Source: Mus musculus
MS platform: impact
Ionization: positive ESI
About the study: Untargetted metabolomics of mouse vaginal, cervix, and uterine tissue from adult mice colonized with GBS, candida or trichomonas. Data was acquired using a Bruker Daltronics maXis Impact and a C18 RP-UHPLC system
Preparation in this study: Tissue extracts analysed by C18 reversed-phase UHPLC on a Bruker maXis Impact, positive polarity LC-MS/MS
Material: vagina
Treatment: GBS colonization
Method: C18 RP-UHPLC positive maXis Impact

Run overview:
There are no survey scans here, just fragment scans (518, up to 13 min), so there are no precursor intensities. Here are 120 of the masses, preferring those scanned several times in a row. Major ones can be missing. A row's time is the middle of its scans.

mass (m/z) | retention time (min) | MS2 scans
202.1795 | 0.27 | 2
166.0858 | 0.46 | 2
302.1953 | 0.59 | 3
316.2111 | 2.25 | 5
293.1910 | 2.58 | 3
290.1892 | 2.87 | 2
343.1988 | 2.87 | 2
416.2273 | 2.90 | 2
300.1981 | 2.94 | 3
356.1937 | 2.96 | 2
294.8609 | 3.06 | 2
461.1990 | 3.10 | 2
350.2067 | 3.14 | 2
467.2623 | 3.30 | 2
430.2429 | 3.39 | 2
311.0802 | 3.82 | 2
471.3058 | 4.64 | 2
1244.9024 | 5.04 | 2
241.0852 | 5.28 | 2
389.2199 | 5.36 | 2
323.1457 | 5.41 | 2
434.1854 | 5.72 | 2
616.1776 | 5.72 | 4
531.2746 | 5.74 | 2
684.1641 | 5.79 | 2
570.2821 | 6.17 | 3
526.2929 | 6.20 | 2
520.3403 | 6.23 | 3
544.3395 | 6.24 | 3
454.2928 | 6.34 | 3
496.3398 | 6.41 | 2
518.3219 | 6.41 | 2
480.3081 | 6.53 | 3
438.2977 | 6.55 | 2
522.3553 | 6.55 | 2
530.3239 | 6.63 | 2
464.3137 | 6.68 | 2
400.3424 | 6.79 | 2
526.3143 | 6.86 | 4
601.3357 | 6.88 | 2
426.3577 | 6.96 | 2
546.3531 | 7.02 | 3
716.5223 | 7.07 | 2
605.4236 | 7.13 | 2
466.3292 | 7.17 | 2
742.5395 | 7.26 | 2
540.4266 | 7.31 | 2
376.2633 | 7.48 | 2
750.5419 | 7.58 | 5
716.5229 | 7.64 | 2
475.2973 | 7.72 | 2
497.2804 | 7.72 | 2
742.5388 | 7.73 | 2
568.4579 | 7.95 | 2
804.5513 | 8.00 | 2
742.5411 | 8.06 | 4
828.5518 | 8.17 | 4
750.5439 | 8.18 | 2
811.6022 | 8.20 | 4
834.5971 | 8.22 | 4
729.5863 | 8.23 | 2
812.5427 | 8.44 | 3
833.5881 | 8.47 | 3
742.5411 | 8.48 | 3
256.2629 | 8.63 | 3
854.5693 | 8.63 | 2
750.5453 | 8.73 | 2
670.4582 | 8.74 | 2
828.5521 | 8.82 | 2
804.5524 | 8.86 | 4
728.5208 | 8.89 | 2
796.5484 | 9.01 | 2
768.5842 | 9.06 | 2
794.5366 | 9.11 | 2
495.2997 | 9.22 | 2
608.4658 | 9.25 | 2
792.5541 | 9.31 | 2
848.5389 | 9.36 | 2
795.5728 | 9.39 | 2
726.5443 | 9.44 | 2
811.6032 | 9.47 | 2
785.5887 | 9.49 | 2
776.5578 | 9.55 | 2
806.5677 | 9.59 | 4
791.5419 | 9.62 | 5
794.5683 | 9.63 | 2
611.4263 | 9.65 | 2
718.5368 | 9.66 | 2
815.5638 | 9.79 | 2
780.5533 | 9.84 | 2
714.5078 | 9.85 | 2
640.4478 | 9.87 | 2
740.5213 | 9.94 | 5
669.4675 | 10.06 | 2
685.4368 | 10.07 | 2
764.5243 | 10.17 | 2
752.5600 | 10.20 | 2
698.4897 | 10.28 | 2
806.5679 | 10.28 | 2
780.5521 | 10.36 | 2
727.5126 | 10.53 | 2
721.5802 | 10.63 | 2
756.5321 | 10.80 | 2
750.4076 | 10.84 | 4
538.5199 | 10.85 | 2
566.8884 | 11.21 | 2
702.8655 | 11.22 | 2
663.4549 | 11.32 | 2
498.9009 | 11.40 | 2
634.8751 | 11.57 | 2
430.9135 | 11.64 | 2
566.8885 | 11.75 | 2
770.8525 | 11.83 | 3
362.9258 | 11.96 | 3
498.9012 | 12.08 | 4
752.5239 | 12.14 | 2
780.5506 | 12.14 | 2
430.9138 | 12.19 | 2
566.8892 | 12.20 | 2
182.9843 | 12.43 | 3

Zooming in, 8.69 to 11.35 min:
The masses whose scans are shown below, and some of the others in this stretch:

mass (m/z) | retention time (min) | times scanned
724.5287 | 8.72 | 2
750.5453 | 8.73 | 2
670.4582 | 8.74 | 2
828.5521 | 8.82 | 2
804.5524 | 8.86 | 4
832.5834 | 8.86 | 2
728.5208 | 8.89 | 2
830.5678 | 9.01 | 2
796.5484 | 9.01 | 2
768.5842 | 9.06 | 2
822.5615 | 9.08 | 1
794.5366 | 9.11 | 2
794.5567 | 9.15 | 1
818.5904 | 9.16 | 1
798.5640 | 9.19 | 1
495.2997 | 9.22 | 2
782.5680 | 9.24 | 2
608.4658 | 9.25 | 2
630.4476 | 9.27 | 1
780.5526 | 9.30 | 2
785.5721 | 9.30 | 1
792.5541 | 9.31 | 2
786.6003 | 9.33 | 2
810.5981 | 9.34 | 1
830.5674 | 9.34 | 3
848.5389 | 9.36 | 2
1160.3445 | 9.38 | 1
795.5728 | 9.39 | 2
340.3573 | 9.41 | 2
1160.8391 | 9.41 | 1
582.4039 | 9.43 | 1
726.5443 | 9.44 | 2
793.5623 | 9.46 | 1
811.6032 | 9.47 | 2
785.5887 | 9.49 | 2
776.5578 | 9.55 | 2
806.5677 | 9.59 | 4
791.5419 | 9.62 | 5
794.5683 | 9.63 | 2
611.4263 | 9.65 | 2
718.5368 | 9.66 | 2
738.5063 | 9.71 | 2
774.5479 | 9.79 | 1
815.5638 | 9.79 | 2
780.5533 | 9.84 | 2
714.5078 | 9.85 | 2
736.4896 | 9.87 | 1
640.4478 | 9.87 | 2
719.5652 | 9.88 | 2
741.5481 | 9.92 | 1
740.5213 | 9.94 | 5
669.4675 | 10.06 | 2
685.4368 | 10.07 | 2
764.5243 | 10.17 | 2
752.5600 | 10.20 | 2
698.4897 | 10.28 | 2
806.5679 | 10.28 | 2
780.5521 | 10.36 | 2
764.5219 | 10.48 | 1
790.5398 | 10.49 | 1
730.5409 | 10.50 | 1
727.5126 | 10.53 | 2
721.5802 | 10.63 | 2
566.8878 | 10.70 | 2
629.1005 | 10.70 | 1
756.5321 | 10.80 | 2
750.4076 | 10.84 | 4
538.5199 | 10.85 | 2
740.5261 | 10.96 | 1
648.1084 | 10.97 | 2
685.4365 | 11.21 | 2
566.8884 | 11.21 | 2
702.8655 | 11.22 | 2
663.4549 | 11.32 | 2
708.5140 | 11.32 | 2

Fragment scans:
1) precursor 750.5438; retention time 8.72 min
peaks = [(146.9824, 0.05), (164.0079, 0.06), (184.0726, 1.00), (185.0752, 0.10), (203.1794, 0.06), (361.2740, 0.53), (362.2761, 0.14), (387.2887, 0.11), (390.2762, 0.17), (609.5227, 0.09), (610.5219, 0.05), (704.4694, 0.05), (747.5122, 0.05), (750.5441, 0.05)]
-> Ion formula C43H77NO7P+; adduct and structure open. Class: Glycerophospholipids.
Annotated peaks: m/z 203.1794 C15H23+; m/z 361.2740 C23H37O3+; m/z 387.2887 C25H39O3+; m/z 390.2762 C20H41NO4P+; m/z 610.5219 C40H68NO3+

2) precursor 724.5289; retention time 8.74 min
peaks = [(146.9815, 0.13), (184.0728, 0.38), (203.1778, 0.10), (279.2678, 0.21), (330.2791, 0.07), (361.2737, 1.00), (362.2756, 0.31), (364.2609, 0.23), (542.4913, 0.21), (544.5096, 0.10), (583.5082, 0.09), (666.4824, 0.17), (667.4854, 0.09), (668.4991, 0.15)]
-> Ion formula C41H75NO7P+; adduct and structure open. Class: Glycerophospholipids.
Annotated peaks: m/z 279.2678 C19H35O+; m/z 330.2791 C22H36NO+; m/z 361.2737 C23H37O3+; m/z 364.2609 C18H39NO4P+; m/z 544.5096 C36H66NO2+; m/z 583.5082 C39H67O3+; m/z 668.4991 C38H71NO6P+ (C3H4O lost)

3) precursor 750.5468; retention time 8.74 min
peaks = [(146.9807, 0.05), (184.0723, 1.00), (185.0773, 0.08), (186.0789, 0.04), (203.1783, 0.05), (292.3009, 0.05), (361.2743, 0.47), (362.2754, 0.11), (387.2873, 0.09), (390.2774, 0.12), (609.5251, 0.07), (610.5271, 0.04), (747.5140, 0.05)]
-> Ion formula C43H77NO7P+; adduct and structure open. Class: Glycerophospholipids.
Annotated peaks: m/z 292.3009 C20H38N+; m/z 361.2743 C23H37O3+; m/z 609.5251 C41H69O3+

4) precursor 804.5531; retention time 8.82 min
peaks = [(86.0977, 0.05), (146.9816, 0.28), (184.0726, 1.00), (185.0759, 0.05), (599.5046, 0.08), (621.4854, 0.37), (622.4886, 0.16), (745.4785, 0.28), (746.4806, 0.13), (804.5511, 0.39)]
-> Ion formula C44H80NNaO8P+; adduct and structure open. Class: Glycerophospholipids.
Annotated peaks: m/z 146.9816 C2H5NaO4P+; m/z 745.4785 C41H71NaO8P+ (C3H9N lost); m/z 804.5511 C44H80NNaO8P+ precursor

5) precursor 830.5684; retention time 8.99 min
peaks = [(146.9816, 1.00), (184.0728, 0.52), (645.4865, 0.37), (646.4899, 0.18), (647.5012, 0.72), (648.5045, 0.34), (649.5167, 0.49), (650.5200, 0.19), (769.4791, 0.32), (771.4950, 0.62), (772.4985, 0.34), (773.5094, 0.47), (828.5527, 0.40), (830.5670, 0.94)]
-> Lipid PC 38:5 (C46H82NO8P, [M+Na]+); chains and positions are not fixed.
Annotated peaks: m/z 146.9816 C2H5NaO4P+; m/z 771.4950 C43H73NaO8P+ (C3H9N lost); m/z 772.4985 C43H74NaO8P+•; m/z 773.5094 C43H75NaO8P+ (C3H7N lost); m/z 830.5670 C46H82NNaO8P+ precursor

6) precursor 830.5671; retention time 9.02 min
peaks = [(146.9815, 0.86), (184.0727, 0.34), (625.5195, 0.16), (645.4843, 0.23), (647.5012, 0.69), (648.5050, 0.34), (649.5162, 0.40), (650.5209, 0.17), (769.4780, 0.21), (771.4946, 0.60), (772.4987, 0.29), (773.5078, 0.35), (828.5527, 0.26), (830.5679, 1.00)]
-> Lipid PC 38:5 (C46H82NO8P, [M+Na]+); chains and positions are not fixed.
Annotated peaks: m/z 146.9815 C2H5NaO4P+; m/z 771.4946 C43H73NaO8P+ (C3H9N lost); m/z 773.5078 C43H75NaO8P+ (C3H7N lost); m/z 830.5679 C46H82NNaO8P+ precursor

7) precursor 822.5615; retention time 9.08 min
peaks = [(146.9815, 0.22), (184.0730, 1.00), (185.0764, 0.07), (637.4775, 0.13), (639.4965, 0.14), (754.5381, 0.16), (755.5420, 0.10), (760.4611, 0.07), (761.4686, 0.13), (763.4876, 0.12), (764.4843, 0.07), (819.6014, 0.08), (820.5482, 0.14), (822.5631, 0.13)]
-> Likely formula C46H80NO9P ([M+H]+, ion C46H81NO9P+). Class: Glycerophospholipids.
Annotated peaks: m/z 637.4775 C34H70O8P+; m/z 754.5381 C42H77NO8P+ (C4H4O lost); m/z 763.4876 C43H72O9P+ (C3H9N lost); m/z 764.4843 C42H71NO9P+ (C4H10 lost); m/z 822.5631 C46H81NO9P+ precursor

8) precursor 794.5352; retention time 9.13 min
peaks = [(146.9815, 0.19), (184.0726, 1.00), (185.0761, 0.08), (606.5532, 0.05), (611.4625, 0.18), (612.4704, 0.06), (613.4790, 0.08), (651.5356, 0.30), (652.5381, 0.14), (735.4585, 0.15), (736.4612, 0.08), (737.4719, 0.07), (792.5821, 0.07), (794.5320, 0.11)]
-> Ion formula probably C44H77NO9P+.
Annotated peaks: m/z 613.4790 C32H70O8P+; m/z 651.5356 C43H71O4+; m/z 735.4585 C41H68O9P+ (C3H9N lost); m/z 737.4719 C41H70O9P+ (C3H7N lost); m/z 794.5320 C44H77NO9P+ precursor

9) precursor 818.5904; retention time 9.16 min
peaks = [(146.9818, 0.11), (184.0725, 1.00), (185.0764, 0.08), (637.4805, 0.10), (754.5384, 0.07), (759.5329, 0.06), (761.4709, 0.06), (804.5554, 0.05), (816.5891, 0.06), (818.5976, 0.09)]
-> Likely the lipid PC 36:2;O2 (C44H84NO10P, [M+H]+).
Annotated peaks: m/z 754.5384 C42H77NO8P+; m/z 818.5976 C44H85NO10P+ precursor

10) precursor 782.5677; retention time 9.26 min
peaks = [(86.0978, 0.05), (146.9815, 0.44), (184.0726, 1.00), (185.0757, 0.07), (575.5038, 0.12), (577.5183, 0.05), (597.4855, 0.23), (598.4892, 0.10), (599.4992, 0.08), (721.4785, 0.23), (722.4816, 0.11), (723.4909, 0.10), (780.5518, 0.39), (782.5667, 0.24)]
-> Ion formula probably C42H82NNaO8P+. Class: Glycerophospholipids.
Annotated peaks: m/z 146.9815 C2H5NaO4P+; m/z 723.4909 C39H73NaO8P+ (C3H9N lost); m/z 782.5667 C42H82NNaO8P+ precursor

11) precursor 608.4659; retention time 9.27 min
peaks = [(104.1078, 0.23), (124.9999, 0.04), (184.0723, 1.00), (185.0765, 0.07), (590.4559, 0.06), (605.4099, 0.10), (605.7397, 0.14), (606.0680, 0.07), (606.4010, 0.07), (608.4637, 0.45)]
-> Fragments are those of a lysophosphatidylcholine. Mass fits LPC 24:0, C32H66NO7P, as [M+H]+.
Annotated peaks: m/z 104.1078 C5H14NO+; m/z 124.9999 C2H6O4P+; m/z 590.4559 C32H65NO6P+ (H2O lost); m/z 608.4637 C32H67NO7P+ precursor

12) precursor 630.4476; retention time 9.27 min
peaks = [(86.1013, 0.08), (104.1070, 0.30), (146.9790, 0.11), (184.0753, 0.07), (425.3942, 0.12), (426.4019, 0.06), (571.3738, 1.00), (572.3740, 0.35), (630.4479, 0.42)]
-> Elutes with scan 11, and the two masses fit one molecule, C32H66NO7P, as [M+H]+ there and [M+Na]+ here. Likely the lipid LPC 24:0 (C32H66NO7P, [M+Na]+).
Annotated peaks: m/z 104.1070 C5H14NO+; m/z 571.3738 C29H57NaO7P+ (C3H9N lost); m/z 630.4479 C32H66NNaO7P+ precursor

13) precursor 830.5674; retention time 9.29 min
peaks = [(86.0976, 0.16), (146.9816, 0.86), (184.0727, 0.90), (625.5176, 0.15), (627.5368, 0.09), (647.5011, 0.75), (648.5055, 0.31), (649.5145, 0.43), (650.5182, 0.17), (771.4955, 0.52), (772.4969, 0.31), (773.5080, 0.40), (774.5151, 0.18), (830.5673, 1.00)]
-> Ion formula C46H82NNaO8P+; adduct and structure open. Class: Glycerophospholipids.
Annotated peaks: m/z 146.9816 C2H5NaO4P+; m/z 627.5368 C41H71O4+; m/z 771.4955 C43H73NaO8P+ (C3H9N lost); m/z 773.5080 C43H75NaO8P+ (C3H7N lost); m/z 774.5151 C43H76NaO8P+•; m/z 830.5673 C46H82NNaO8P+ precursor

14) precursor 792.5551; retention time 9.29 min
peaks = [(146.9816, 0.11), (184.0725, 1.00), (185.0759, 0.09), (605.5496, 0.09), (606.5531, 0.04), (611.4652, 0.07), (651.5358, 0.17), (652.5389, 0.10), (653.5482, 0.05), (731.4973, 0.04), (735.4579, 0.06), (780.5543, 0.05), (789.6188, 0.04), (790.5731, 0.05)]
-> Ion formula C45H79NO8P+; adduct and structure open. Class: Glycerophospholipids.
Annotated peaks: m/z 605.5496 C39H73O4+; m/z 651.5358 C43H71O4+; m/z 653.5482 C43H73O4+

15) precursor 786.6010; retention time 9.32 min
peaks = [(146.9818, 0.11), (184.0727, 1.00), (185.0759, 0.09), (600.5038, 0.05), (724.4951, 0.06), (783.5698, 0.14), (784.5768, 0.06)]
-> Ion formula C44H85NO8P+; adduct and structure open. Class: Glycerophospholipids.

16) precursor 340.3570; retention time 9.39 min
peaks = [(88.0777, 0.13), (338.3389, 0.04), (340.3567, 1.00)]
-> Ion formula C22H46NO+; adduct and structure open. A better scan would help confirm this.

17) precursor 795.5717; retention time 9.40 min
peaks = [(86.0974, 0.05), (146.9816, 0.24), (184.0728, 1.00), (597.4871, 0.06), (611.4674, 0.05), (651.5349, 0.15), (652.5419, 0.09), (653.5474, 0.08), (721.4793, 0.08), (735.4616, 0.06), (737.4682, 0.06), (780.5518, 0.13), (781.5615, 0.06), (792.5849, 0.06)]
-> Ion formula probably C45H81NO8P+.

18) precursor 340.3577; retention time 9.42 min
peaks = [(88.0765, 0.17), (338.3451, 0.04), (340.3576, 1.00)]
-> Likely formula C22H45NO ([M+H]+, ion C22H46NO+).
Annotated peaks: m/z 88.0765 C4H10NO+; m/z 340.3576 C22H46NO+ precursor
Possible structures for C22H45NO [M+H]+ (probability): 4-octadecylmorpholine, CCCCCCCCCCCCCCCCCCN1CCOCC1 15%; N-octadecylbutanamide, CCCCCCCCCCCCCCCCCCNC(=O)CCC 4%; none of these 81%

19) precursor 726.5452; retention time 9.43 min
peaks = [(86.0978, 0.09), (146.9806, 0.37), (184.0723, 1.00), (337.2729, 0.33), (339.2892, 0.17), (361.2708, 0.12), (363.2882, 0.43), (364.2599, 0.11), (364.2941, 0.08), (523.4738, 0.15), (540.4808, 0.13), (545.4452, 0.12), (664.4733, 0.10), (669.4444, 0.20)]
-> Ion formula C41H77NO7P+; adduct and structure open. Class: Glycerophospholipids.
Annotated peaks: m/z 337.2729 C21H37O3+; m/z 339.2892 C21H39O3+; m/z 363.2882 C23H39O3+; m/z 364.2599 C18H39NO4P+; m/z 523.4738 C33H63O4+; m/z 540.4808 C36H62NO2+; m/z 545.4452 C34H59NO4+•; m/z 664.4733 C38H67NO6P+

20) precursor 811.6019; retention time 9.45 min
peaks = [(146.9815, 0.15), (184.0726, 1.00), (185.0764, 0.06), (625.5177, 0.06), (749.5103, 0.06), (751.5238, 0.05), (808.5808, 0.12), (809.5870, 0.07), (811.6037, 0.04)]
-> Likely the lipid PC 38:4 (C46H84NO8P, [M+H]+). What was isolated is the M+1 isotope of that ion.

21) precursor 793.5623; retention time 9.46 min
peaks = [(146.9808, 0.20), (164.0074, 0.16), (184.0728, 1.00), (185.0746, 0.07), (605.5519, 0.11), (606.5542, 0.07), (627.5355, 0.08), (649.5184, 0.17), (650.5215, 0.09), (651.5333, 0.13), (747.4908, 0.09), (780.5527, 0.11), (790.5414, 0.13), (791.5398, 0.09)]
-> Ion formula probably C45H79NO8P+.

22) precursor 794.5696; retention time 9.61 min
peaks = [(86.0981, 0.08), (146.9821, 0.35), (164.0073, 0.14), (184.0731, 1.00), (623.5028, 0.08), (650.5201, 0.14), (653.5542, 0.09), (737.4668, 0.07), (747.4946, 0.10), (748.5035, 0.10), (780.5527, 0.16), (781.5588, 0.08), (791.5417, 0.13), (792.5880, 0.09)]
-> Ion formula C45H81NO8P+; adduct and structure open. Class: Glycerophospholipids.
Annotated peaks: m/z 653.5542 C43H73O4+; m/z 748.5035 C43H73O8P+•; m/z 780.5527 C44H79NO8P+ (CH2 lost)

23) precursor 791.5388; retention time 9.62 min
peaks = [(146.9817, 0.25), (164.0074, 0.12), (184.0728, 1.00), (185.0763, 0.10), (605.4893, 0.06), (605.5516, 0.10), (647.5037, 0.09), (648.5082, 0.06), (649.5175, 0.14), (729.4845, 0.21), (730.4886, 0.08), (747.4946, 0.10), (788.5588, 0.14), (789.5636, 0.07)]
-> Likely formula C45H76NO8P ([M+H]+, ion C45H77NO8P+). Class: Glycerophospholipids. What was isolated is the M+1 isotope of that ion.

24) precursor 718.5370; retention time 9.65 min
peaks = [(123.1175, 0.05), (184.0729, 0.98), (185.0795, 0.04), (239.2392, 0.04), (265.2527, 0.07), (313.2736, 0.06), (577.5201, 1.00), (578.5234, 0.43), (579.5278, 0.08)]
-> Ion formula C39H77NO8P+; adduct and structure open. Class: Glycerophospholipids.
Annotated peaks: m/z 123.1175 C9H15+; m/z 265.2527 C18H33O+; m/z 313.2736 C19H37O3+; m/z 577.5201 C37H69O4+

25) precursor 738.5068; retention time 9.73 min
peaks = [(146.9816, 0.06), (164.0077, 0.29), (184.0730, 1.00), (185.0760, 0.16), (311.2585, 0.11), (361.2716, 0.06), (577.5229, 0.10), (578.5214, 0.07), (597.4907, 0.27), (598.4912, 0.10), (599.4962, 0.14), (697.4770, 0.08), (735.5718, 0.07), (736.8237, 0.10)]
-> Ion formula C41H73NO8P+; adduct and structure open. Class: Glycerophospholipids.
Annotated peaks: m/z 311.2585 C19H35O3+; m/z 597.4907 C39H65O4+; m/z 697.4770 C39H70O8P+ (C2H3N lost)

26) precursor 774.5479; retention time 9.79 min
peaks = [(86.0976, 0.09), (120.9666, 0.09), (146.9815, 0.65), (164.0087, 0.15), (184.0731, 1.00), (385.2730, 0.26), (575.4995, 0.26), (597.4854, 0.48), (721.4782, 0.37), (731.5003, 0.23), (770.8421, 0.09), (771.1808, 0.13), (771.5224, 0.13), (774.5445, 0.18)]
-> Ion formula probably C45H77NO7P+. A better scan would help confirm this.
Annotated peaks: m/z 731.5003 C43H72O7P+ (C2H5N lost); m/z 774.5445 C45H77NO7P+ precursor

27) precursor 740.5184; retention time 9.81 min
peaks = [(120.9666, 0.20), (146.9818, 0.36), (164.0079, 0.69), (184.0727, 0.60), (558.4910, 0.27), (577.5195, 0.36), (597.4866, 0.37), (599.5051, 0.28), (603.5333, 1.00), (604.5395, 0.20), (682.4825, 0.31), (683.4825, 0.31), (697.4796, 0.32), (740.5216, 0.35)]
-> Ion formula probably C41H75NO8P+.
Annotated peaks: m/z 558.4910 C36H64NO3+; m/z 577.5195 C37H69O4+; m/z 599.5051 C39H67O4+; m/z 603.5333 C39H71O4+; m/z 682.4825 C38H69NO7P+ (C3H6O lost); m/z 697.4796 C39H70O8P+ (C2H5N lost); m/z 740.5216 C41H75NO8P+ precursor

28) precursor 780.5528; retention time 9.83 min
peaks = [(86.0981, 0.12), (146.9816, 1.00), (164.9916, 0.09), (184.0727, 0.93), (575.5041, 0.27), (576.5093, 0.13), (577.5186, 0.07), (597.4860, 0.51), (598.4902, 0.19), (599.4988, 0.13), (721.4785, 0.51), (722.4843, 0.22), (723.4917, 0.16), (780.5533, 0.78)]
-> Ion formula probably C42H80NNaO8P+. Class: Glycerophospholipids.
Annotated peaks: m/z 146.9816 C2H5NaO4P+; m/z 164.9916 C2H7NaO5P+; m/z 721.4785 C39H71NaO8P+ (C3H9N lost); m/z 723.4917 C39H73NaO8P+ (C3H7N lost); m/z 780.5533 C42H80NNaO8P+ precursor

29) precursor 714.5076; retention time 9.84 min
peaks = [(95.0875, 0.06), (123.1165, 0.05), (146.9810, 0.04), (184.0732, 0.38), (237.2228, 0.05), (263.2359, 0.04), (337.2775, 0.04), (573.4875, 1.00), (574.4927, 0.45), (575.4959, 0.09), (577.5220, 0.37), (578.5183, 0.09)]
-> Ion formula C39H73NO8P+; adduct and structure open. Class: Glycerophospholipids.
Annotated peaks: m/z 123.1165 C9H15+; m/z 237.2228 C16H29O+; m/z 263.2359 C18H31O+; m/z 573.4875 C37H65O4+; m/z 577.5220 C37H69O4+

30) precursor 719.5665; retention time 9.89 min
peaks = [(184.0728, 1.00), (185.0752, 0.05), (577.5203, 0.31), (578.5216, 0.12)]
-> Likely formula C39H79N2O7P ([M+H]+, ion C39H80N2O7P+).

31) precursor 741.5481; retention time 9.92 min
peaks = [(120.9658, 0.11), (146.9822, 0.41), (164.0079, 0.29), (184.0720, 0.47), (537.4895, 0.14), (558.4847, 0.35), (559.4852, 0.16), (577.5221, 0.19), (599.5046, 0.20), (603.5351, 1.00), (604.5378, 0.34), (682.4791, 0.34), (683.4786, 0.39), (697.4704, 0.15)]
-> Appears at about the same time as scan 30, and the two masses fit one molecule, C39H79N2O7P, as [M+H]+ there and [M+Na]+ here. Likely the lipid SM 34:1;O3 (C39H79N2O7P, [M+Na]+). This ion alone may not settle the call.
Annotated peaks: m/z 146.9822 C2H5NaO4P+; m/z 164.0079 C2H8NNaO4P+; m/z 558.4847 C34H65NNaO3+; m/z 682.4791 C36H70NNaO7P+ (C3H9N lost)

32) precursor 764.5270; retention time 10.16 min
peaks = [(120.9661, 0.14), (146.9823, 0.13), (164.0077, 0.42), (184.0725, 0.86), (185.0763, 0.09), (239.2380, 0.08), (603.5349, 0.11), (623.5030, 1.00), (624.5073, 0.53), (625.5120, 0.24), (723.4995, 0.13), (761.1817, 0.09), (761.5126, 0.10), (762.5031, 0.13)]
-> Ion formula C43H75NO8P+; adduct and structure open. Class: Glycerophospholipids.
Annotated peaks: m/z 239.2380 C16H31O+; m/z 603.5349 C39H71O4+; m/z 623.5030 C41H67O4+; m/z 723.4995 C41H72O8P+ (C2H3N lost)

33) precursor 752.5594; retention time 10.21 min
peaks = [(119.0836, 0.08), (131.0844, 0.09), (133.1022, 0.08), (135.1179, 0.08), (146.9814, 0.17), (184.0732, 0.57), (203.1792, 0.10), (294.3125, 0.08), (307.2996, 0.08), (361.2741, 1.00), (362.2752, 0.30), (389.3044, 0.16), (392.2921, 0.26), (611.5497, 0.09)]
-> Ion formula C43H79NO7P+; adduct and structure open. Class: Glycerophospholipids.
Annotated peaks: m/z 133.1022 C10H13+; m/z 135.1179 C10H15+; m/z 203.1792 C15H23+; m/z 307.2996 C21H39O+; m/z 361.2741 C23H37O3+; m/z 389.3044 C25H41O3+; m/z 392.2921 C20H43NO4P+

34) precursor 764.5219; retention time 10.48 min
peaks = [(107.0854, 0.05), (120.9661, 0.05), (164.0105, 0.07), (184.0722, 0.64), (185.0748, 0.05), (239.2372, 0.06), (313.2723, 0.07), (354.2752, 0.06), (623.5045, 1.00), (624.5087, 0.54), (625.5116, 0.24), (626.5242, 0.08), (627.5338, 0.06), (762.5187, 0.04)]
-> Ion formula C43H75NO8P+; adduct and structure open. Class: Glycerophospholipids.
Annotated peaks: m/z 107.0854 C8H11+; m/z 164.0105 C4H7NO4P+; m/z 239.2372 C16H31O+; m/z 313.2723 C19H37O3+; m/z 354.2752 C17H41NO4P+; m/z 623.5045 C41H67O4+; m/z 627.5338 C41H71O4+

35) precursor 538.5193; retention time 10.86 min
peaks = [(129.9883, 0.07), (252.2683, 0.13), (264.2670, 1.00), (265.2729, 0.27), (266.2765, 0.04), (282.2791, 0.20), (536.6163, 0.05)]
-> Fragments are those of a ceramide. Mass fits Cer 18:1;O2/16:0, C34H67NO3, as [M+H]+.
Annotated peaks: m/z 252.2683 C17H34N+; m/z 282.2791 C18H36NO+

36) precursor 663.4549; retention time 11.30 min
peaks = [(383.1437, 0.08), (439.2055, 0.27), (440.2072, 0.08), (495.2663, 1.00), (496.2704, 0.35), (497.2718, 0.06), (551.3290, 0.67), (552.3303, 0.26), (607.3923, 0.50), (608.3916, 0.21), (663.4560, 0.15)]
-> [M+H]+ of Tris(2,4-di-tert-butylphenyl)phosphate (C42H63O4P); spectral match. CC(C)(C)c1ccc(OP(=O)(Oc2ccc(C(C)(C)C)cc2C(C)(C)C)Oc2ccc(C(C)(C)C)cc2C(C)(C)C)c(C(C)(C)C)c1. (Organic acids and derivatives / Organic phosphoric acids and derivatives).
Annotated peaks: m/z 439.2055 C26H32O4P+; m/z 495.2663 C30H40O4P+; m/z 551.3290 C34H48O4P+; m/z 607.3923 C38H56O4P+ (C4H8 lost); m/z 663.4560 C42H64O4P+ precursor

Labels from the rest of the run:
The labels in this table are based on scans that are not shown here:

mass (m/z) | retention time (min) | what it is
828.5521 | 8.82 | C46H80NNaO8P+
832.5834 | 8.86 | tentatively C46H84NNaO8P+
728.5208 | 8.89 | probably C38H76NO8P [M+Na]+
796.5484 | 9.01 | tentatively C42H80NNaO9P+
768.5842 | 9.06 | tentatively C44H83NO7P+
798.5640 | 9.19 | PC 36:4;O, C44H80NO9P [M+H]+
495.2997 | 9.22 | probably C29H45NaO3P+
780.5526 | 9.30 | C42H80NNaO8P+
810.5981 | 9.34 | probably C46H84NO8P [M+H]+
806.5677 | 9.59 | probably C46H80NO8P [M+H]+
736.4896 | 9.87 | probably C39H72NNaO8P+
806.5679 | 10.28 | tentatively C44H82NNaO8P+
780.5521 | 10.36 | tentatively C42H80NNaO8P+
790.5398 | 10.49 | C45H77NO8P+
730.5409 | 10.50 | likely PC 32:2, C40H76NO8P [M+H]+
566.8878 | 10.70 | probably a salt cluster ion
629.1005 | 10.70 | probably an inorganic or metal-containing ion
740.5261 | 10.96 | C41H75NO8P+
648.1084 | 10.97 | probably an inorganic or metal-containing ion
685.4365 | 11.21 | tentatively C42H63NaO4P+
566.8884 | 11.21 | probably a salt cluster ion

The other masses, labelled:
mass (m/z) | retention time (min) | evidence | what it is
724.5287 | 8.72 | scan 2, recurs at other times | C41H75NO7P+ (perhaps background, or a peak's tail)
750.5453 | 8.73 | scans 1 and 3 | C43H77NO7P+
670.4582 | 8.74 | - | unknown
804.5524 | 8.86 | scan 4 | C44H80NNaO8P+
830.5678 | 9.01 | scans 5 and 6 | PC 38:5, C46H82NO8P [M+Na]+
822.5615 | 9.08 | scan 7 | probably C46H80NO9P [M+H]+
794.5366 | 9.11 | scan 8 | tentatively C44H77NO9P+
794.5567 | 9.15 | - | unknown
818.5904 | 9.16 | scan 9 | likely PC 36:2;O2, C44H84NO10P [M+H]+
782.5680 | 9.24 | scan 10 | tentatively C42H82NNaO8P+
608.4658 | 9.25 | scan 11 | LPC 24:0, C32H66NO7P [M+H]+
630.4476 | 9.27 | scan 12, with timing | probably [M+Na]+ of the molecule that gives 608.4658 (LPC 24:0)
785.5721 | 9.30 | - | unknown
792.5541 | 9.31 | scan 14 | C45H79NO8P+
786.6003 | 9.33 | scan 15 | C44H85NO8P+
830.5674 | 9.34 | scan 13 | C46H82NNaO8P+
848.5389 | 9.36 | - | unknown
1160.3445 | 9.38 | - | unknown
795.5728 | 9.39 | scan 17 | perhaps an isotope peak of C45H81NO8P+
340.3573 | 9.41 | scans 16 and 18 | probably C22H45NO [M+H]+
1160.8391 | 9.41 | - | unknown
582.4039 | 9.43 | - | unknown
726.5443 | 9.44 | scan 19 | C41H77NO7P+
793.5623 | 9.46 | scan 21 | perhaps an isotope peak of C45H79NO8P+
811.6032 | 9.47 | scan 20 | perhaps an isotope peak of C46H85NO8P+
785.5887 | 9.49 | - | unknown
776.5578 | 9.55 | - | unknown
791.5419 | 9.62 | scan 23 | perhaps an isotope peak of C45H77NO8P+
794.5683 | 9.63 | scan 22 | C45H81NO8P+
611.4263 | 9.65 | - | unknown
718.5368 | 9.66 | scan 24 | C39H77NO8P+
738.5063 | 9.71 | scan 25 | C41H73NO8P+
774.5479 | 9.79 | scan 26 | tentatively C45H77NO7P+
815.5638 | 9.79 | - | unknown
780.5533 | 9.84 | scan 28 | tentatively C42H80NNaO8P+
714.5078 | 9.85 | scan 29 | C39H73NO8P+
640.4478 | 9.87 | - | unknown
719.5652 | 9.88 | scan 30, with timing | probably [M+H]+ of the molecule that gives 741.5481 (likely SM 34:1;O3)
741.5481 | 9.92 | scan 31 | likely SM 34:1;O3, C39H79N2O7P [M+Na]+
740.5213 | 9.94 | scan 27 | tentatively C41H75NO8P+
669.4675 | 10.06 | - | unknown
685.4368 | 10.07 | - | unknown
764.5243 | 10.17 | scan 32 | C43H75NO8P+
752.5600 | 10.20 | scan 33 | C43H79NO7P+
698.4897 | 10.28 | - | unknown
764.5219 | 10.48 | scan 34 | C43H75NO8P+
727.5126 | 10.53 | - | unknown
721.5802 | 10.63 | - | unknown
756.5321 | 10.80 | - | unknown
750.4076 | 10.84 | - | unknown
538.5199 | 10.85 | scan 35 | Cer 18:1;O2/16:0, C34H67NO3 [M+H]+
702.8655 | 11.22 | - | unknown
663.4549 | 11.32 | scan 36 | putatively Tris(2,4-di-tert-butylphenyl)phosphate, C42H63O4P [M+H]+, usually a lab contaminant
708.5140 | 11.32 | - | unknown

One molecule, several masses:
- At 9.25 min, 2 masses probably come from one molecule, LPC 24:0 (C32H66NO7P): 608.4658 [M+H]+ and 630.4476 [M+Na]+.
- At 9.92 min, 2 masses probably come from one molecule, likely SM 34:1;O3 (C39H79N2O7P): 741.5481 [M+Na]+ and 719.5652 [M+H]+.